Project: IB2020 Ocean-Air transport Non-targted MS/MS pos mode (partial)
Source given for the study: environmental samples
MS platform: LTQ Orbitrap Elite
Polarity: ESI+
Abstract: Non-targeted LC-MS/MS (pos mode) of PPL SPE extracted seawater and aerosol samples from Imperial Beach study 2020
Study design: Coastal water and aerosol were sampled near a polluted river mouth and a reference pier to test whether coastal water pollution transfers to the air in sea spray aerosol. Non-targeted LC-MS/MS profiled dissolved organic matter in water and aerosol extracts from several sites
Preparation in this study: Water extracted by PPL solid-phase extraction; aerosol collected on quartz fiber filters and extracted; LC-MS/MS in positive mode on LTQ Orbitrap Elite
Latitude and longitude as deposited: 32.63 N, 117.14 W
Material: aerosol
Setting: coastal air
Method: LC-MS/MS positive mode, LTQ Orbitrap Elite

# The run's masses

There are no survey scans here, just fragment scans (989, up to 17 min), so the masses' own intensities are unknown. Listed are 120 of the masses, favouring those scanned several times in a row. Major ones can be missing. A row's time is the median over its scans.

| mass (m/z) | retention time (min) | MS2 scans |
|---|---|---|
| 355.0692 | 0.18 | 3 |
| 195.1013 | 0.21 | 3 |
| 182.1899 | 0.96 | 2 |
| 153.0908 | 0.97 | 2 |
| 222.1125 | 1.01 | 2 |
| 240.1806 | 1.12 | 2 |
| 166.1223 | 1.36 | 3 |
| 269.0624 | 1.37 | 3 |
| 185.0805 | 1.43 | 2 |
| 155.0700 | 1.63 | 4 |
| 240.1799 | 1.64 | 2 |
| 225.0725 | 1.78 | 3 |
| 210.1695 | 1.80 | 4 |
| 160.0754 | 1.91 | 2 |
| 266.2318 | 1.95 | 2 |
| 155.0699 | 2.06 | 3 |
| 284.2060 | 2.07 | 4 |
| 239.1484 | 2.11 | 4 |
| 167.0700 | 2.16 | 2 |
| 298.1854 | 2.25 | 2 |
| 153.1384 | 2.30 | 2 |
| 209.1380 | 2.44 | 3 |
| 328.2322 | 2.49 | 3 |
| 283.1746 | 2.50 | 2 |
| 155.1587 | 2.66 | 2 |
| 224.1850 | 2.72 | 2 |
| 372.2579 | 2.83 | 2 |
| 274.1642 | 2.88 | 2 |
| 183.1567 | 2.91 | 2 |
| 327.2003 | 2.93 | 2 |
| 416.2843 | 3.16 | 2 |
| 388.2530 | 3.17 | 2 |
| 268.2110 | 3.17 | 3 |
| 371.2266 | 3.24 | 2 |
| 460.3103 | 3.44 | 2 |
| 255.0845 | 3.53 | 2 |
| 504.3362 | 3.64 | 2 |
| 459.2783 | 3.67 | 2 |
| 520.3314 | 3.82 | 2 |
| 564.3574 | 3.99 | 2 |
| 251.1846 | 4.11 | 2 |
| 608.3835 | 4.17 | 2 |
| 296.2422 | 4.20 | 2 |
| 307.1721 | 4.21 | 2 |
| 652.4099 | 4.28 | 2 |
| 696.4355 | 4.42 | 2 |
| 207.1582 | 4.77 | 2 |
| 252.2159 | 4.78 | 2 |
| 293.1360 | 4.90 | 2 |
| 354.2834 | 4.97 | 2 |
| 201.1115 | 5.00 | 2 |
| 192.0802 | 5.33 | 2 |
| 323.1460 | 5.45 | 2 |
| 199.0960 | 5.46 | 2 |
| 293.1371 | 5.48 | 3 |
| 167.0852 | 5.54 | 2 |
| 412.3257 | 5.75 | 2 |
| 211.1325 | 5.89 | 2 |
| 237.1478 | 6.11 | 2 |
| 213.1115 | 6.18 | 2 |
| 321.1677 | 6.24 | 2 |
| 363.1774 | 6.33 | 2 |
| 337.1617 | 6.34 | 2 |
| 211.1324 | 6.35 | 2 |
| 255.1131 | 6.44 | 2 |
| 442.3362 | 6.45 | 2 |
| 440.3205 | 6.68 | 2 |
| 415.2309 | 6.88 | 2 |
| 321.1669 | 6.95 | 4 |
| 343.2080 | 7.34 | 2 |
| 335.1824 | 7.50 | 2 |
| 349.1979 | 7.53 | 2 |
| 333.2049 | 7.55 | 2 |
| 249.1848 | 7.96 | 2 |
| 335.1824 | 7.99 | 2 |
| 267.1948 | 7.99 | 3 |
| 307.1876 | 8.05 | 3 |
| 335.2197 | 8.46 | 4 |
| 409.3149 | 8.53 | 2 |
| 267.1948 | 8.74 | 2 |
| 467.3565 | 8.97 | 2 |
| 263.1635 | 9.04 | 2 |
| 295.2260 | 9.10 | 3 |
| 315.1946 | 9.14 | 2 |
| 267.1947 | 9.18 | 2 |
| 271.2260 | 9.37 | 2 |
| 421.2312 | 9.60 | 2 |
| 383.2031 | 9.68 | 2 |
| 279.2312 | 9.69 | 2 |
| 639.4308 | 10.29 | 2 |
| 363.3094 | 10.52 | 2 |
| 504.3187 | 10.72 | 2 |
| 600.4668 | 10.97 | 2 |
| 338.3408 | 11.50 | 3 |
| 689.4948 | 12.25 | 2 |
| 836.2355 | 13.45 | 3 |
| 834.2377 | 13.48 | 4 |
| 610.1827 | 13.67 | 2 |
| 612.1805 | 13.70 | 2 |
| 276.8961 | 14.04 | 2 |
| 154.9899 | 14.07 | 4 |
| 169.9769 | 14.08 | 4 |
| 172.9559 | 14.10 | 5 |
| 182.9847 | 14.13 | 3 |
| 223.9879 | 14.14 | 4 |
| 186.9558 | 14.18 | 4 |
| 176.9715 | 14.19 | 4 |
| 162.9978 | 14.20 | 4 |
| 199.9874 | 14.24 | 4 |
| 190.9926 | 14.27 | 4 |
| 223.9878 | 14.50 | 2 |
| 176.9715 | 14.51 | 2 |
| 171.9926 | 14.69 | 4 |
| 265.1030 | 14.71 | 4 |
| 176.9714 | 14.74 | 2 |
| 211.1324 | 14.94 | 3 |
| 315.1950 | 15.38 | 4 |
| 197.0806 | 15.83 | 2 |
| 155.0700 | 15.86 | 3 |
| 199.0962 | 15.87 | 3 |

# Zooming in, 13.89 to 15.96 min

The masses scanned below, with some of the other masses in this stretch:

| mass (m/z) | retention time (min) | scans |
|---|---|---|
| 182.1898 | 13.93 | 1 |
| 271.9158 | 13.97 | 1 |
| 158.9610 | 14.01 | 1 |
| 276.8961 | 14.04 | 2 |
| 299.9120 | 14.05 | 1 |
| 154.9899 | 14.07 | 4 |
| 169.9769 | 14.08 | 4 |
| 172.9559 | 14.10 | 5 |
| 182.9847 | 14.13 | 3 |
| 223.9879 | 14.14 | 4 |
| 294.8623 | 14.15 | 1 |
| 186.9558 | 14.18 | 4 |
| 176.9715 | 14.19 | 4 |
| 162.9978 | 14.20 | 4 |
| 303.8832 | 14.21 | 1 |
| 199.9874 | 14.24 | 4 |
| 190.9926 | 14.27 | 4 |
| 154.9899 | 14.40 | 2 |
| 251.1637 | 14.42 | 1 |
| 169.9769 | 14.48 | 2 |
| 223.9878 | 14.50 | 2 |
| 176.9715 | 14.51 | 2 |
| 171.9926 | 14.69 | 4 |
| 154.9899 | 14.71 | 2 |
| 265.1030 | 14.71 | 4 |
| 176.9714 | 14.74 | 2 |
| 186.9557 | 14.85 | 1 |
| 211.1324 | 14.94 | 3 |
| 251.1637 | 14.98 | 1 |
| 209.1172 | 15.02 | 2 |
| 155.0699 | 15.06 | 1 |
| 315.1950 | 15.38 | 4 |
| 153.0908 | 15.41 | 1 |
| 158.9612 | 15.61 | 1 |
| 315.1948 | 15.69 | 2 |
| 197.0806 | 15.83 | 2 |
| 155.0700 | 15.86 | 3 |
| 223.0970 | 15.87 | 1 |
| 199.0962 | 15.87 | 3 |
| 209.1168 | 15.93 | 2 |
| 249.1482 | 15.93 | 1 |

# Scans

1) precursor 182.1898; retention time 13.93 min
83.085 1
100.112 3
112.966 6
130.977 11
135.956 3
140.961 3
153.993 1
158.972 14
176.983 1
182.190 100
Tentative composition C12H24N+. This spectrum alone may not be enough to confirm it.

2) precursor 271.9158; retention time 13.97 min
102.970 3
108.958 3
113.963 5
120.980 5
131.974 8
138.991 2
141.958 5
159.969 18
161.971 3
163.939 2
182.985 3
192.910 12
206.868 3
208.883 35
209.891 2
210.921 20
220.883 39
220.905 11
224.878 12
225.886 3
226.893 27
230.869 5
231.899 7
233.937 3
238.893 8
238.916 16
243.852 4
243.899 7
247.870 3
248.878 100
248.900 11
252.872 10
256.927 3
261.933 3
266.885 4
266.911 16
Reads as inorganic or metal-containing ion. Estimated probability 0.80.

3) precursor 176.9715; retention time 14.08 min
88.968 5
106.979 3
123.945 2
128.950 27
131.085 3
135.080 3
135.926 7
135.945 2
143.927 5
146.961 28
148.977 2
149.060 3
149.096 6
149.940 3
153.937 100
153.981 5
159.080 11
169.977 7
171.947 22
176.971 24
Reads as inorganic or metal-containing ion. Estimated probability 0.80.

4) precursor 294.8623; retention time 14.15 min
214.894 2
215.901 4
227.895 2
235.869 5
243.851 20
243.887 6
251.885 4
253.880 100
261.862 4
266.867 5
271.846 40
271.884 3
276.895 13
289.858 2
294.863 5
Reads as inorganic or metal-containing ion. Estimated probability 0.80.

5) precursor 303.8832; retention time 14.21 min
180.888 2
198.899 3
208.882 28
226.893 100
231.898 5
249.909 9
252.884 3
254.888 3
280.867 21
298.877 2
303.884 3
Reads as inorganic or metal-containing ion. Estimated probability 0.80.

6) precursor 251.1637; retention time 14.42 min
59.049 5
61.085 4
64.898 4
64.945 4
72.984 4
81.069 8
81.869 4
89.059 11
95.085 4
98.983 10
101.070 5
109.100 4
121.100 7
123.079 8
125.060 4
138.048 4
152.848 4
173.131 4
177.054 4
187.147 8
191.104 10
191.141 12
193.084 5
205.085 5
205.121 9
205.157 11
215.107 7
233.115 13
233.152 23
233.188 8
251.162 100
Composition C15H23O3+; not identified further.

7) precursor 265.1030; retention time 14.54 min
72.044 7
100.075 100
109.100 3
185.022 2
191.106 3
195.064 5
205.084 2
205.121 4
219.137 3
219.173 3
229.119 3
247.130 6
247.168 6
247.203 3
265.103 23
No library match. Tentative formulas, best first: C9H17N2O7+, score 0.83. Top candidate: [M+H]+ of C9H16N2O7. Under C9H17N2O7+: assigned product ions: 100.075 C5H10NO+, 72.044 C3H6NO+.

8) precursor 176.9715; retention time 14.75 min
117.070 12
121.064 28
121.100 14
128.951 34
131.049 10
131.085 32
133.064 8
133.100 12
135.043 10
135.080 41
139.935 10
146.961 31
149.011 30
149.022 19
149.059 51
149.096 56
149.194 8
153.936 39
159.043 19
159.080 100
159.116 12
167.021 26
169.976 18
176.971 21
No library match. Formula: undetermined. Precursor loses CH2O to 146.961.

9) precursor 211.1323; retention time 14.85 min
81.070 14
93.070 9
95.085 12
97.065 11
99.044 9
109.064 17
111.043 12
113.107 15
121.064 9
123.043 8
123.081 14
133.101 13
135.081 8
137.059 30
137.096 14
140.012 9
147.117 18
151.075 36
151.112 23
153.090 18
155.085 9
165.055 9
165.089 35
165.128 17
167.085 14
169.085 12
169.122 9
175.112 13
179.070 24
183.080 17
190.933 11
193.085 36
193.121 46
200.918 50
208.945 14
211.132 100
Ion C12H19O3+, likely [M+H]+ of C12H18O3; structure open. Estimated probability 0.83.
Peaks:
81.070 = C6H9+
93.070 = C7H9+
95.085 = C7H11+
97.065 = C6H9O+
99.044 = C5H7O2+
109.064 = C7H9O+
111.043 = C6H7O2+
121.064 = C8H9O+ (loss of C4H10O2)
123.043 = C7H7O2+ (loss of C5H12O)
123.081 = C8H11O+ (loss of C4H8O2)
133.101 = C10H13+ (loss of C2H6O3)
137.059 = C8H9O2+ (loss of C4H10O)
137.096 = C9H13O+ (loss of C3H6O2)
147.117 = C11H15+ (loss of CH2O2 + H2O)
151.075 = C9H11O2+ (loss of C3H8O)
151.112 = C10H15O+ (loss of C2H4O2)
153.090 = C9H13O2+ (loss of C3H6O)
169.085 = C9H13O3+ (loss of C3H6)
169.122 = C10H17O2+ (loss of C2H2O)
175.112 = C12H15O+ (loss of 2 H2O)
193.121 = C12H17O2+ (loss of H2O)
211.132 = precursor

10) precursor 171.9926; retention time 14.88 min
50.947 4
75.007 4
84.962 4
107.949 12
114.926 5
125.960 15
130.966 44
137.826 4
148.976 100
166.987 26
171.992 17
Reads as inorganic or metal-containing ion. Estimated probability 0.80.

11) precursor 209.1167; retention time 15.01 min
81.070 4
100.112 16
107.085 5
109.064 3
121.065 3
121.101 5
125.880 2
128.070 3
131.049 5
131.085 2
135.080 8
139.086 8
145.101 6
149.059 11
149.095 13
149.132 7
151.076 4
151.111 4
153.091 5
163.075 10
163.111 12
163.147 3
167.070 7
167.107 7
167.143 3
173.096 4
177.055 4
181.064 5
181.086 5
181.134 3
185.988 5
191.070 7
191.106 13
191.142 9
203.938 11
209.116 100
Tentative composition C12H17O3+. Estimated probability 0.81.
Peaks:
81.070 = C6H9+
107.085 = C8H11+
109.064 = C7H9O+
121.065 = C8H9O+ (loss of C4H8O2)
121.101 = C9H13+ (loss of C3H4O3)
131.049 = C9H7O+
131.085 = C10H11+ (loss of C2H6O3)
135.080 = C9H11O+ (loss of C3H6O2)
145.101 = C11H13+ (loss of CH2O2 + H2O)
149.059 = C9H9O2+ (loss of C3H8O)
149.095 = C10H13O+ (loss of C2H4O2)
151.111 = C10H15O+ (loss of C2H2O2)
153.091 = C9H13O2+ (loss of C3H4O)
163.075 = C10H11O2+ (loss of C2H6O)
163.111 = C11H15O+ (loss of CH2O2)
167.070 = C9H11O3+ (loss of C3H6)
167.107 = C10H15O2+ (loss of C2H2O)
173.096 = C12H13O+ (loss of 2 H2O)
181.086 = C10H13O3+ (loss of C2H4)
191.106 = C12H15O2+ (loss of H2O)
209.116 = precursor

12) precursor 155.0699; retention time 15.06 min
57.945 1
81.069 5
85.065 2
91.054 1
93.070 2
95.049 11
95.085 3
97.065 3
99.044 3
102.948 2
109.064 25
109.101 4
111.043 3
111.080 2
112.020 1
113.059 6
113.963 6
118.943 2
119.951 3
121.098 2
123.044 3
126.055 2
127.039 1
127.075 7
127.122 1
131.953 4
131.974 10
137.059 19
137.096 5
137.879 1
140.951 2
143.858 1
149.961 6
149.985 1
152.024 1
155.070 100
Ion C8H11O3+, likely [M+H]+ of C8H10O3; structure open. Estimated probability 0.74.
Peaks:
81.069 = C6H9+ (loss of C2H2O3)
85.065 = C5H9O+ (loss of C3H2O2)
91.054 = C7H7+ (loss of CH2O2 + H2O)
93.070 = C7H9+ (loss of CH2O3)
95.049 = C6H7O+ (loss of C2H4O2)
97.065 = C6H9O+ (loss of C2H2O2)
99.044 = C5H7O2+ (loss of C3H4O)
109.064 = C7H9O+ (loss of CH2O2)
111.043 = C6H7O2+ (loss of C2H4O)
111.080 = C7H11O+ (loss of CO2)
113.059 = C6H9O2+ (loss of C2H2O)
123.044 = C7H7O2+ (loss of CH4O)
127.039 = C6H7O3+ (loss of C2H4)
127.075 = C7H11O2+ (loss of CO)
137.059 = C8H9O2+ (loss of H2O)
155.070 = precursor

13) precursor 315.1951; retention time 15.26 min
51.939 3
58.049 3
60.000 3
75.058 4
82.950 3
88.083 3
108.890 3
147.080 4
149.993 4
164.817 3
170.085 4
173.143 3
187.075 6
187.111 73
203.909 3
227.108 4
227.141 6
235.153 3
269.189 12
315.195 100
Tentatively CC(C)c1ccc2c(c1)C(=O)CC1C(C)(C(=O)O)CCCC21C (C20H26O3, [M+H]+). This scan alone may not settle the call. Estimated probability 0.63.
Structure candidates for C20H26O3 [M+H]+, most likely first:
CC(C)c1ccc2c(c1)C(=O)CC1C(C)(C(=O)O)CCCC21C 0.63
CC(C)c1ccc2c(c1)C(=O)CC1C(C)(C)CCCC21C(=O)O 0.05
CC(C)c1ccc2c(c1)C(=O)CC1C(C)(OC=O)CCCC21C 0.05
CC(C)c1ccc2c(c1)CC(=O)C1C(C)(C(=O)O)CCCC21C 0.04
CC(C)c1ccc2c(c1)C(=O)CC1(C)C(C(=O)O)CCCC21C 0.04
something else 0.19
Peaks:
147.080 = C10H11O+
187.075 = C12H11O2+
187.111 = C13H15O+
227.141 = C16H19O+ (loss of C4H8O2)
269.189 = C19H25O+ (loss of CH2O2)
315.195 = precursor

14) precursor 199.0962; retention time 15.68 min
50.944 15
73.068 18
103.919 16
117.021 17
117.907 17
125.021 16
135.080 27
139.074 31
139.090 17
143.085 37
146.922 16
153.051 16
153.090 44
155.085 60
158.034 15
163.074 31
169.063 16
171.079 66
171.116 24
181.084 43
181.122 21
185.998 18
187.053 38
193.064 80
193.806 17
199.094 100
Composition C10H15O4+; not identified further. This ion alone may not settle the call.

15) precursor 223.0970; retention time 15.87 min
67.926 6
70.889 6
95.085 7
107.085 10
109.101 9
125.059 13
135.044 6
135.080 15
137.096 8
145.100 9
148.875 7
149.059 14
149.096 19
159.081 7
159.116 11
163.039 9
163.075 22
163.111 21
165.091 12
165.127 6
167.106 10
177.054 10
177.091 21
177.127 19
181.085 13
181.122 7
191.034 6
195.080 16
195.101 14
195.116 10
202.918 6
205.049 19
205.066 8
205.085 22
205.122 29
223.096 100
Composition C12H15O4+; not identified further. Estimated probability 0.91.
Peaks:
95.085 = C7H11+
107.085 = C8H11+
109.101 = C8H13+
125.059 = C7H9O2+ (loss of C5H6O2)
135.044 = C8H7O2+ (loss of C4H8O2)
135.080 = C9H11O+ (loss of C3H4O3)
137.096 = C9H13O+ (loss of C3H2O3)
145.100 = C11H13+ (loss of CH2O4)
149.059 = C9H9O2+ (loss of C3H6O2)
149.096 = C10H13O+ (loss of C2H2O3)
159.081 = C11H11O+ (loss of CH2O2 + H2O)
163.039 = C9H7O3+ (loss of C3H8O)
163.075 = C10H11O2+ (loss of C2H4O2)
165.091 = C10H13O2+ (loss of C2H2O2)
167.106 = C10H15O2+ (loss of C2O2)
177.054 = C10H9O3+ (loss of C2H6O)
177.091 = C11H13O2+ (loss of CH2O2)
181.085 = C10H13O3+ (loss of C2H2O)
195.101 = C11H15O3+ (loss of CO)
205.085 = C12H13O3+ (loss of H2O)
223.096 = precursor

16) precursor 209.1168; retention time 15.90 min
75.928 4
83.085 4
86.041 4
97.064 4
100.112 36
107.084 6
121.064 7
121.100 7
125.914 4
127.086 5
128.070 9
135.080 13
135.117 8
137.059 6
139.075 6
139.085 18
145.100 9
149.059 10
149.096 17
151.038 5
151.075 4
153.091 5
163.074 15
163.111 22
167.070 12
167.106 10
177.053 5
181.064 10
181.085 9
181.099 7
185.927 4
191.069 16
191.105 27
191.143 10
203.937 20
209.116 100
Tentative composition C12H17O3+. Estimated probability 0.81.
Peaks:
83.085 = C6H11+
97.064 = C6H9O+
107.084 = C8H11+
121.064 = C8H9O+ (loss of C4H8O2)
121.100 = C9H13+ (loss of C3H4O3)
135.080 = C9H11O+ (loss of C3H6O2)
135.117 = C10H15+ (loss of C2H2O3)
137.059 = C8H9O2+ (loss of C4H8O)
139.075 = C8H11O2+ (loss of C4H6O)
145.100 = C11H13+ (loss of CH2O2 + H2O)
149.059 = C9H9O2+ (loss of C3H8O)
149.096 = C10H13O+ (loss of C2H4O2)
151.038 = C8H7O3+ (loss of C4H10)
151.075 = C9H11O2+ (loss of C3H6O)
163.074 = C10H11O2+ (loss of C2H6O)
163.111 = C11H15O+ (loss of CH2O2)
167.070 = C9H11O3+ (loss of C3H6)
167.106 = C10H15O2+ (loss of C2H2O)
181.085 = C10H13O3+ (loss of C2H4)
191.105 = C12H15O2+ (loss of H2O)
209.116 = precursor

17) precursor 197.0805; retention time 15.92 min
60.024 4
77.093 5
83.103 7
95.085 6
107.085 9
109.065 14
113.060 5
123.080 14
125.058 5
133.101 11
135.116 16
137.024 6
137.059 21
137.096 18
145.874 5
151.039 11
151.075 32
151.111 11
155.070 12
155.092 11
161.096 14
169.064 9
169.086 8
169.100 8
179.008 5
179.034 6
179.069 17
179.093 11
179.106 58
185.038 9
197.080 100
Composition C10H13O4+; not identified further.

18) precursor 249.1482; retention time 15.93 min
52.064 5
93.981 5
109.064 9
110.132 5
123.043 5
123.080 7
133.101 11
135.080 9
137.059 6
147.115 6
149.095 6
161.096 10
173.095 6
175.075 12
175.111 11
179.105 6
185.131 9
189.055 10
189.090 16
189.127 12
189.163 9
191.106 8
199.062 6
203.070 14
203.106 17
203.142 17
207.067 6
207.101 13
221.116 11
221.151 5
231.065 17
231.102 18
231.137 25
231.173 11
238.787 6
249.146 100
Ion C15H21O3+, likely [M+H]+ of C15H20O3; structure open. Estimated probability 0.72.
Peaks:
109.064 = C7H9O+
123.043 = C7H7O2+
123.080 = C8H11O+
133.101 = C10H13+
135.080 = C9H11O+
137.059 = C8H9O2+
149.095 = C10H13O+
161.096 = C11H13O+ (loss of C4H8O2)
173.095 = C12H13O+ (loss of C3H8O2)
175.075 = C11H11O2+ (loss of C4H10O)
175.111 = C12H15O+ (loss of C3H6O2)
179.105 = C11H15O2+ (loss of C4H6O)
185.131 = C14H17+ (loss of CH2O2 + H2O)
189.090 = C12H13O2+ (loss of C3H8O)
189.127 = C13H17O+ (loss of C2H4O2)
191.106 = C12H15O2+ (loss of C3H6O)
203.106 = C13H15O2+ (loss of C2H6O)
203.142 = C14H19O+ (loss of CH2O2)
207.101 = C12H15O3+ (loss of C3H6)
221.116 = C13H17O3+ (loss of C2H4)
231.137 = C15H19O2+ (loss of H2O)
249.146 = precursor

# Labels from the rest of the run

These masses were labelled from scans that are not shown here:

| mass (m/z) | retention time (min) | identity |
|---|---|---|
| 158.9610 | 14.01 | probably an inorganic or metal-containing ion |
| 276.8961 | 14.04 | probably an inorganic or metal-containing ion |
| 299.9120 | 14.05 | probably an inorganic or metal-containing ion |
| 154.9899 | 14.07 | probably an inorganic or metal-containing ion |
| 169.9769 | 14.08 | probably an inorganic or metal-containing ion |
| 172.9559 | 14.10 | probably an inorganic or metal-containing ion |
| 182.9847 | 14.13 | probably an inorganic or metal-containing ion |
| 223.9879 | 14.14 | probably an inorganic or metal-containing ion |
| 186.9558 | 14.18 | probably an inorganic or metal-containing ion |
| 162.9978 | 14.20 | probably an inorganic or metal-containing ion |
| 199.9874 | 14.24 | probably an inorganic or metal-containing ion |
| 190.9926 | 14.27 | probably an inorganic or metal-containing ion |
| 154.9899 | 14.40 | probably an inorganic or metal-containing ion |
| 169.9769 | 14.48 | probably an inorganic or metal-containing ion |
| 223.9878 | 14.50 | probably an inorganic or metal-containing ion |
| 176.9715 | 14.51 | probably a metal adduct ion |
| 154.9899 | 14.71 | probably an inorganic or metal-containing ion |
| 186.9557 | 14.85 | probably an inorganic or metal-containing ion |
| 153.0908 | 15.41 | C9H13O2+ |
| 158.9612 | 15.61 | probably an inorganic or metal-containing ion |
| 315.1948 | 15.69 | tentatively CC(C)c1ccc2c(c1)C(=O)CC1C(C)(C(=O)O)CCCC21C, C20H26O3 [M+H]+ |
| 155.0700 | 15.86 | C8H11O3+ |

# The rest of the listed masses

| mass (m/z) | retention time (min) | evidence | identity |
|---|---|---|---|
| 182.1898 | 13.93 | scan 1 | tentatively C12H24N+ |
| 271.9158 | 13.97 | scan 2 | probably an inorganic or metal-containing ion |
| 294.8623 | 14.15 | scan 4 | probably an inorganic or metal-containing ion |
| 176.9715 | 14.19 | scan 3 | probably an inorganic or metal-containing ion |
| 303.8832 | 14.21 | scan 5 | probably an inorganic or metal-containing ion |
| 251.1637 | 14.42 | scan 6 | probably C15H23O3+ |
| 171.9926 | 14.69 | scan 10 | probably an inorganic or metal-containing ion |
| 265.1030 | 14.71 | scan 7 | unknown |
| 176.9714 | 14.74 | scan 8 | unknown |
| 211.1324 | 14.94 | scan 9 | probably C12H18O3 [M+H]+ |
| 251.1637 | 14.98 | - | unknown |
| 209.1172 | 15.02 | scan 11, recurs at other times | tentatively C12H17O3+ (perhaps background, or a peak's tail) |
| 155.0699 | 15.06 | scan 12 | probably C8H10O3 [M+H]+ |
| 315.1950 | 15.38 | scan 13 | tentatively CC(C)c1ccc2c(c1)C(=O)CC1C(C)(C(=O)O)CCCC21C, C20H26O3 [M+H]+ |
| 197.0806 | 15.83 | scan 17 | probably C10H13O4+ |
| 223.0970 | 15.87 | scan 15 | C12H15O4+ |
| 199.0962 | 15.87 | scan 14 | probably C10H15O4+ |
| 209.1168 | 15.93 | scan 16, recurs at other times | tentatively C12H17O3+ (perhaps background, or a peak's tail) |
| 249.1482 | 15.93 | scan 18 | probably C15H20O3 [M+H]+ |